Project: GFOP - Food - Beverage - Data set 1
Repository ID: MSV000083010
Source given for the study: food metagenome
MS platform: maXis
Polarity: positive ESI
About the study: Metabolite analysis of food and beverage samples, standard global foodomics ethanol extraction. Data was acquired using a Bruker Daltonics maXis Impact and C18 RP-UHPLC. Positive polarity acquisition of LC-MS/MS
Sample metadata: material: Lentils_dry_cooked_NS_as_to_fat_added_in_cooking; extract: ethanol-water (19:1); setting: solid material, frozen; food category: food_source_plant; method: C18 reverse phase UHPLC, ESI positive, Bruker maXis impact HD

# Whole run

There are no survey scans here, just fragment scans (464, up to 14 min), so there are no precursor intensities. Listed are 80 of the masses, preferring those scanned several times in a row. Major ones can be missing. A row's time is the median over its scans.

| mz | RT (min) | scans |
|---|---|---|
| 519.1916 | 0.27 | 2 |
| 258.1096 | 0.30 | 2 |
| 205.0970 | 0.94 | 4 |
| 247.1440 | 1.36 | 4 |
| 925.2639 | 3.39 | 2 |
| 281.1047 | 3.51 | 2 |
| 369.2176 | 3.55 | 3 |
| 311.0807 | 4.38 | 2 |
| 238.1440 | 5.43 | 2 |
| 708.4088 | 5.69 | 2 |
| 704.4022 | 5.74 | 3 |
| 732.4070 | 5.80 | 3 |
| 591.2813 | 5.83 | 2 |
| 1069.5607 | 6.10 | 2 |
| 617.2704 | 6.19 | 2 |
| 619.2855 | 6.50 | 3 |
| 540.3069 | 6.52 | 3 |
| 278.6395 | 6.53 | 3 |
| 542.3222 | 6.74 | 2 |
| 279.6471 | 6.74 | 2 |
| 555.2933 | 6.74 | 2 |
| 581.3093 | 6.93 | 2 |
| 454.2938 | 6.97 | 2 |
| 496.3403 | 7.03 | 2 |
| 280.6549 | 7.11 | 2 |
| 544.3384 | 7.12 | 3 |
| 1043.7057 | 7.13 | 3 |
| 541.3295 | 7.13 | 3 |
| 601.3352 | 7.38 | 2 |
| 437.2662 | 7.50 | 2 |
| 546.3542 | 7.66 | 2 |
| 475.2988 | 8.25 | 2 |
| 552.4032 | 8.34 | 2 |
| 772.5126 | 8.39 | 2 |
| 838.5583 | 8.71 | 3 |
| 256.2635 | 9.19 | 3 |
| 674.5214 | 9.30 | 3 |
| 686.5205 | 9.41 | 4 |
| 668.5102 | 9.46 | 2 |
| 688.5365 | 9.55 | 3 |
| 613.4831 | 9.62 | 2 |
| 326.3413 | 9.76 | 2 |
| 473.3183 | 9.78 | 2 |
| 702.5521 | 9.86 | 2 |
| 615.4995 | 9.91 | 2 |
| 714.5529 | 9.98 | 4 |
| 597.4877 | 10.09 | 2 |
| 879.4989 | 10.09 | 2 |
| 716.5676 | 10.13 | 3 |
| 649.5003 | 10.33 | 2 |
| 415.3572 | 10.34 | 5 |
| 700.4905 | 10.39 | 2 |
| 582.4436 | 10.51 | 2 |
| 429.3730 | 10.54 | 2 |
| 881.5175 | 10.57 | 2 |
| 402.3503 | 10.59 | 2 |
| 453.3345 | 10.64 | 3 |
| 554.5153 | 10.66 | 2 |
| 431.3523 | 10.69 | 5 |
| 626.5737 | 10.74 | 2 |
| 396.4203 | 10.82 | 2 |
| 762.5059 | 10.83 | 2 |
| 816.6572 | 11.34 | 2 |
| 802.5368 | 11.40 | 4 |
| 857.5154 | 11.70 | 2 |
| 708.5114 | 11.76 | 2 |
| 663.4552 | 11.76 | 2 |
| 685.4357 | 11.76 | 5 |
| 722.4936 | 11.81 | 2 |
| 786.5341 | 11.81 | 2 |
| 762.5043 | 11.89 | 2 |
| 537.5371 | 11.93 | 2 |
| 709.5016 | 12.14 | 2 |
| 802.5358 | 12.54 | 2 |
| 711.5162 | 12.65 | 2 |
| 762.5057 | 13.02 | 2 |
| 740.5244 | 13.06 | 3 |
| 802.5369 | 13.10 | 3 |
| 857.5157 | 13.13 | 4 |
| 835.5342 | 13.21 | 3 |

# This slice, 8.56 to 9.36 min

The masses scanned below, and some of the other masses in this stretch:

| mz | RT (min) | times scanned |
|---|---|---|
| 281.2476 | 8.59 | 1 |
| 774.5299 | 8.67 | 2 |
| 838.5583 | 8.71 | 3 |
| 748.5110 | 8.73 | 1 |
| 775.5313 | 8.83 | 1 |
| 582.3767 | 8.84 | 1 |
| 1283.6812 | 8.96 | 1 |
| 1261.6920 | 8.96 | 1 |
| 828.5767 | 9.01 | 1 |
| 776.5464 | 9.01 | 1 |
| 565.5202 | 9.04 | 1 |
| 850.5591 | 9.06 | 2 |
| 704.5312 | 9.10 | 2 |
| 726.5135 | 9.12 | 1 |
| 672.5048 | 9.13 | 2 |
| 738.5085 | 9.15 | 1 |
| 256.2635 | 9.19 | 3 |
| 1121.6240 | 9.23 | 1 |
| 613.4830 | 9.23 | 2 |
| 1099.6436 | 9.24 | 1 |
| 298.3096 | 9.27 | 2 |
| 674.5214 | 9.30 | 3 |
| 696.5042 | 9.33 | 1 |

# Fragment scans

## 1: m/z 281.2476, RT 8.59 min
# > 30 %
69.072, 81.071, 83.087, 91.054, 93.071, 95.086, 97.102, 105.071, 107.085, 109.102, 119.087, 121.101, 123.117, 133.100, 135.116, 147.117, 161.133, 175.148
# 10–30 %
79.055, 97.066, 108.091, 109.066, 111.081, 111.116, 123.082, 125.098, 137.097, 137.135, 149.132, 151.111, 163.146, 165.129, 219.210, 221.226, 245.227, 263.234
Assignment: Ion formula C18H33O2+; adduct and structure open. Class: Fatty Acyls.
Peak formulas, by exact mass: 245.227 C18H29+ loss of 2 H2O; 221.226 C16H29+ loss of C2H4O2; 165.129 C11H17O+; 149.132 C11H17+; 147.117 C11H15+; 137.097 C9H13O+; 123.117 C9H15+; 121.101 C9H13+; 119.087 C9H11+; 111.116 C8H15+; 111.081 C7H11O+; 109.102 C8H13+; 109.066 C7H9O+; 107.085 C8H11+; 105.071 C8H9+; 97.102 C7H13+; 95.086 C7H11+; 93.071 C7H9+; 91.054 C7H7+; 83.087 C6H11+; 81.071 C6H9+; 79.055 C6H7+

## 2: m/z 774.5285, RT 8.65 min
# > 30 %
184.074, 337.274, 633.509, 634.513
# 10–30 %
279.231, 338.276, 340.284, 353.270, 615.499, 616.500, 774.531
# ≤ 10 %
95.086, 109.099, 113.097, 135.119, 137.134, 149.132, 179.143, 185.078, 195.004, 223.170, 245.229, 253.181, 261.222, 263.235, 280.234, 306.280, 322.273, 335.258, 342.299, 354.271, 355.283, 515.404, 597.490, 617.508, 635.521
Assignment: Ion formula C41H77NO10P+; adduct and structure open. Class: Glycerophospholipids.
Peak formulas, by exact mass: 774.531 precursor; 635.521 C39H72O4P+; 633.509 C39H69O6+; 617.508 C39H70O3P+; 615.499 C39H67O5+; 353.270 C21H37O4+; 340.284 C20H38NO3+; 337.274 C21H37O3+; 335.258 C21H35O3+; 306.280 C20H36NO+; 261.222 C18H29O+; 184.074 C5H15NO4P+; 149.132 C11H17+; 113.097 C7H13O+; 95.086 C7H11+

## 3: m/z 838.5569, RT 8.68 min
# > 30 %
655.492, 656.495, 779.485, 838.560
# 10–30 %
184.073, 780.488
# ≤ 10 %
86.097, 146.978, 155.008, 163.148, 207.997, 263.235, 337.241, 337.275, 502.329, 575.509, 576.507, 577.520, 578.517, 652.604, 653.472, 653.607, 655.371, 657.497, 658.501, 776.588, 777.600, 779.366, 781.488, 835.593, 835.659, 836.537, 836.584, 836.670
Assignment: Neutral losses: C3H9N to 779.485. Formula: undetermined. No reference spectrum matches. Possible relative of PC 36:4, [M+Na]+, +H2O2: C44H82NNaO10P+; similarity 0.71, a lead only.

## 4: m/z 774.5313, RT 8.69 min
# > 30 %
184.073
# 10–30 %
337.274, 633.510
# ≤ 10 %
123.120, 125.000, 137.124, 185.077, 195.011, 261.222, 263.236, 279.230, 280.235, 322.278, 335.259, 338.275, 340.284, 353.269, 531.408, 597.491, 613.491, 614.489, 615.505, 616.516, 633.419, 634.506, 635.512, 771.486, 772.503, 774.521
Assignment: Ion formula C41H77NO10P+; adduct and structure open. Class: Glycerophospholipids. A better scan would help confirm this.
Peak formulas, by exact mass: 774.521 precursor; 634.506 C38H68NO6+; 633.510 C39H69O6+; 353.269 C21H37O4+; 337.274 C21H37O3+; 184.073 C5H15NO4P+

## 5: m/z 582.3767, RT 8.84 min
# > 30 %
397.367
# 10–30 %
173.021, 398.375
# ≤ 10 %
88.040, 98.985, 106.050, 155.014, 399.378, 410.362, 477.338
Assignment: Ion formula C28H57NO9P+; adduct and structure open. Class: Glycerophospholipids.
Peak formulas, by exact mass: 410.362 C25H48NO3+; 397.367 C25H49O3+; 173.021 C3H10O6P+; 88.040 C3H6NO2+

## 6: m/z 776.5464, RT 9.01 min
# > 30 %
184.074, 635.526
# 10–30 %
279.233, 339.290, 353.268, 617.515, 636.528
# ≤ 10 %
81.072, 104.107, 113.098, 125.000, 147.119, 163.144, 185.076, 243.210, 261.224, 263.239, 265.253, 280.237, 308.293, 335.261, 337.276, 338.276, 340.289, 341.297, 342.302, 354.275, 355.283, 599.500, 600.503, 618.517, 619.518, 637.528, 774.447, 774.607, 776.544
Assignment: Ion formula C41H79NO10P+; adduct and structure open. Class: Glycerophospholipids.
Peak formulas, by exact mass: 776.544 precursor; 635.526 C39H71O6+; 617.515 C39H69O5+; 353.268 C21H37O4+; 339.290 C21H39O3+; 337.276 C21H37O3+; 279.233 C18H31O2+; 184.074 C5H15NO4P+

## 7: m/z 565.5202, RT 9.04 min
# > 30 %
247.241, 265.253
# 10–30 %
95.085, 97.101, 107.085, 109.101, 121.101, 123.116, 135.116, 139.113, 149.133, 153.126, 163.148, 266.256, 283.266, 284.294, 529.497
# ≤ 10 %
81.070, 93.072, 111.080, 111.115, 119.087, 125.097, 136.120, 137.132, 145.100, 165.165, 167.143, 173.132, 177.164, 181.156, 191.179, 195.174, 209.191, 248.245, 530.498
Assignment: Ion formula C36H69O4+; adduct and structure open. Class: Fatty Acyls.
Peak formulas, by exact mass: 529.497 C36H65O2+ loss of 2 H2O; 265.253 C18H33O+; 209.191 C14H25O+; 195.174 C13H23O+; 191.179 C14H23+; 177.164 C13H21+; 167.143 C11H19O+; 163.148 C12H19+; 149.133 C11H17+; 139.113 C9H15O+; 137.132 C10H17+; 125.097 C8H13O+; 123.116 C9H15+; 121.101 C9H13+; 119.087 C9H11+; 111.080 C7H11O+; 109.101 C8H13+; 107.085 C8H11+; 97.101 C7H13+; 95.085 C7H11+; 81.070 C6H9+

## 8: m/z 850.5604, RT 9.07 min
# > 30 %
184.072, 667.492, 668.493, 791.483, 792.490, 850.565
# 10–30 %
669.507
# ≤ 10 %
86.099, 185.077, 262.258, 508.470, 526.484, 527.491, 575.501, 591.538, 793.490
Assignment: Tentative composition C47H81NO10P+. This spectrum alone may not be enough to confirm it.
Peak formulas, by exact mass: 850.565 precursor; 669.507 C35H74O9P+; 526.484 C32H64NO4+

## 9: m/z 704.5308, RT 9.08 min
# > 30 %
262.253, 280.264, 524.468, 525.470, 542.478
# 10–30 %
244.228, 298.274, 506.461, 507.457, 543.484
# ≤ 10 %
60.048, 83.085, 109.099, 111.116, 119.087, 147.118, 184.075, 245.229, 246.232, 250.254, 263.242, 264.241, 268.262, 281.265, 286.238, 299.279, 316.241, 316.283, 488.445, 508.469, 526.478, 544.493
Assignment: A weak lead: HexCer 32:1;O4, C38H73NO10, [M+H]+.
Peak formulas, by exact mass: 542.478 C32H64NO5+; 524.468 C32H62NO4+; 507.457 C36H59O+; 298.274 C18H36NO2+; 286.238 C16H32NO3+; 280.264 C18H34NO+; 262.253 C18H32N+; 244.228 C14H30NO2+; 184.075 C12H10NO+

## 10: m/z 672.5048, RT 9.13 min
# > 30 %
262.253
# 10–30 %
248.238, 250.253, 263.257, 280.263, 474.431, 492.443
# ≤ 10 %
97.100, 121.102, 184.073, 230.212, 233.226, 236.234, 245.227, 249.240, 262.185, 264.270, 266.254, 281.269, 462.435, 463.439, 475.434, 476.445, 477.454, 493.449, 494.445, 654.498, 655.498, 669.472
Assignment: Probably HexCer 31:2;O3, C37H69NO9, as [M+H]+.
Peak formulas, by exact mass: 654.498 C37H68NO8+ loss of H2O; 492.443 C31H58NO3+; 476.445 C31H58NO2+; 474.431 C31H56NO2+; 280.263 C18H34NO+; 262.253 C18H32N+; 250.253 C17H32N+; 248.238 C17H30N+; 245.227 C18H29+; 233.226 C17H29+; 230.212 C13H28NO2+

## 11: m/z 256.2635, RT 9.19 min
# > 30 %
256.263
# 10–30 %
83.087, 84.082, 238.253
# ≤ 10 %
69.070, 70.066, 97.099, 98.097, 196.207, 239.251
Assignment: Ion C16H34NO+, likely [M+H]+ of C16H33NO; structure open.
Peak formulas, by exact mass: 256.263 precursor; 238.253 C16H32N+ loss of H2O; 196.207 C13H26N+ loss of C3H8O; 98.097 C6H12N+; 83.087 C6H11+; 69.070 C5H9+

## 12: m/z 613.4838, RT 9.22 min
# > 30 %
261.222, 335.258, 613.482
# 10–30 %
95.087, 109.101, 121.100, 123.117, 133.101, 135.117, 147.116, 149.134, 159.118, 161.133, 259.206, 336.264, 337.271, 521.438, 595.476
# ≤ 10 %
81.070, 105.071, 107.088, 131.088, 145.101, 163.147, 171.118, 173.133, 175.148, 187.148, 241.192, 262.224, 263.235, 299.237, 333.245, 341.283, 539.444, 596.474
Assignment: Ion C39H65O5+, likely [M+H]+ of C39H64O5; structure open. Class: Glycerolipids.
Peak formulas, by exact mass: 613.482 precursor; 595.476 C39H63O4+ loss of H2O; 521.438 C36H57O2+ loss of C3H8O3; 341.283 C24H37O+; 335.258 C21H35O3+; 299.237 C21H31O+; 261.222 C18H29O+; 259.206 C18H27O+; 187.148 C14H19+; 175.148 C13H19+; 173.133 C13H17+; 171.118 C13H15+; 161.133 C12H17+; 159.118 C12H15+; 145.101 C11H13+; 135.117 C10H15+; 133.101 C10H13+; 123.117 C9H15+; 109.101 C8H13+; 105.071 C8H9+; 95.087 C7H11+; 81.070 C6H9+

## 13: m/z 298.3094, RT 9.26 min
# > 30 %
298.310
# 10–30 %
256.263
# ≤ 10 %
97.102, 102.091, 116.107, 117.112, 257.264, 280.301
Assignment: Ion C19H40NO+, likely [M+H]+ of C19H39NO; structure open. Class: Fatty Acyls.
Peak formulas, by exact mass: 298.310 precursor; 280.301 C19H38N+ loss of H2O; 256.263 C16H34NO+ loss of C3H6; 116.107 C6H14NO+; 102.091 C5H12NO+; 97.102 C7H13+

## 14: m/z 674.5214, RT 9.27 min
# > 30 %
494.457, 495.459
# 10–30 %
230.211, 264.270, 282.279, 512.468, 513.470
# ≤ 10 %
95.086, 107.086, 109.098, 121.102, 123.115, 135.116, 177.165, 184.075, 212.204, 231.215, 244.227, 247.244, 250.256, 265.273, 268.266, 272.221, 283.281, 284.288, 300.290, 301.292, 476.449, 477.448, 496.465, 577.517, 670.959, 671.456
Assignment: Ion C37H72NO9+, likely [M+H]+ of C37H71NO9; structure open. Class: Sphingolipids.
Peak formulas, by exact mass: 512.468 C31H62NO4+; 494.457 C31H60NO3+; 476.449 C31H58NO2+; 282.279 C18H36NO+; 264.270 C18H34N+; 230.211 C13H28NO2+

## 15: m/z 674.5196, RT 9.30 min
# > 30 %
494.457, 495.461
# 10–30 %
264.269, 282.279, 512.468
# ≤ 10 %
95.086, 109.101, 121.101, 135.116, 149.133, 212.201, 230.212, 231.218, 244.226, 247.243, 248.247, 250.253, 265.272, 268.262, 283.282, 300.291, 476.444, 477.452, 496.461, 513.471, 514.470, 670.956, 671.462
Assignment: Ion C37H72NO9+, likely [M+H]+ of C37H71NO9; structure open. Class: Sphingolipids.
Peak formulas, by exact mass: 512.468 C31H62NO4+; 494.457 C31H60NO3+; 282.279 C18H36NO+; 264.269 C18H34N+; 247.243 C18H31+; 230.212 C13H28NO2+

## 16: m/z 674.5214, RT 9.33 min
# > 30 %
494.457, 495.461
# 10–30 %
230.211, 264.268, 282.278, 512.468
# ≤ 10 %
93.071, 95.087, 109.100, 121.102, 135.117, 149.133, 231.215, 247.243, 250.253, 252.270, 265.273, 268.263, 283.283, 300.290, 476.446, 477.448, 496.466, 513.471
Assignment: Ion C37H72NO9+, likely [M+H]+ of C37H71NO9; structure open. Class: Sphingolipids.
Peak formulas, by exact mass: 512.468 C31H62NO4+; 494.457 C31H60NO3+; 476.446 C31H58NO2+; 282.278 C18H36NO+; 264.268 C18H34N+; 230.211 C13H28NO2+

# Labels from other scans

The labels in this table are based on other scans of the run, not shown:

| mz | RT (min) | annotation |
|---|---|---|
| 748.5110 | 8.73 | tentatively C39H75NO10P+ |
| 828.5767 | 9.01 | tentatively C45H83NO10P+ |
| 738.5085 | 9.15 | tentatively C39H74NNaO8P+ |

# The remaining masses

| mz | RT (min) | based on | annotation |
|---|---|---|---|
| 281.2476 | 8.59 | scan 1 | C18H33O2+ |
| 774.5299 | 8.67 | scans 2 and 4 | C41H77NO10P+ |
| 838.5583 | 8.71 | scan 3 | no label |
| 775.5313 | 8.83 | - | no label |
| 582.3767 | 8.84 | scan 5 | C28H57NO9P+ |
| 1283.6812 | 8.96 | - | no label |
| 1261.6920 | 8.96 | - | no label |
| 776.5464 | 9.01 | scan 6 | C41H79NO10P+ |
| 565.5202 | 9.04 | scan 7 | C36H69O4+ |
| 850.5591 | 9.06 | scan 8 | tentatively C47H81NO10P+ |
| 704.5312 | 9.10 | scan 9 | tentatively HexCer 32:1;O4, C38H73NO10 [M+H]+ |
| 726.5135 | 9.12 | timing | probably [M+Na]+ of the molecule that gives 704.5312 (tentatively HexCer 32:1;O4) |
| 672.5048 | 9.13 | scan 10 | likely HexCer 31:2;O3, C37H69NO9 [M+H]+ |
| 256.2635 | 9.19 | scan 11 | probably C16H33NO [M+H]+ |
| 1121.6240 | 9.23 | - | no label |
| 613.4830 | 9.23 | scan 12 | probably C39H64O5 [M+H]+ |
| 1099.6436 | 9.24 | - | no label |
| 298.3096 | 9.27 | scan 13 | probably C19H39NO [M+H]+ |
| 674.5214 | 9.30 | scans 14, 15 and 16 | probably C37H71NO9 [M+H]+ |
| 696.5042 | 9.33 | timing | probably [M+Na]+ of the molecule that gives 674.5214 (C37H71NO9) |

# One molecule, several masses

- At 9.10 min, 2 masses probably come from one molecule, tentatively HexCer 32:1;O4 (C38H73NO10): 704.5312 [M+H]+ and 726.5135 [M+Na]+.
- At 9.30 min, 2 masses probably come from one molecule, C37H71NO9: 674.5214 [M+H]+ and 696.5042 [M+Na]+.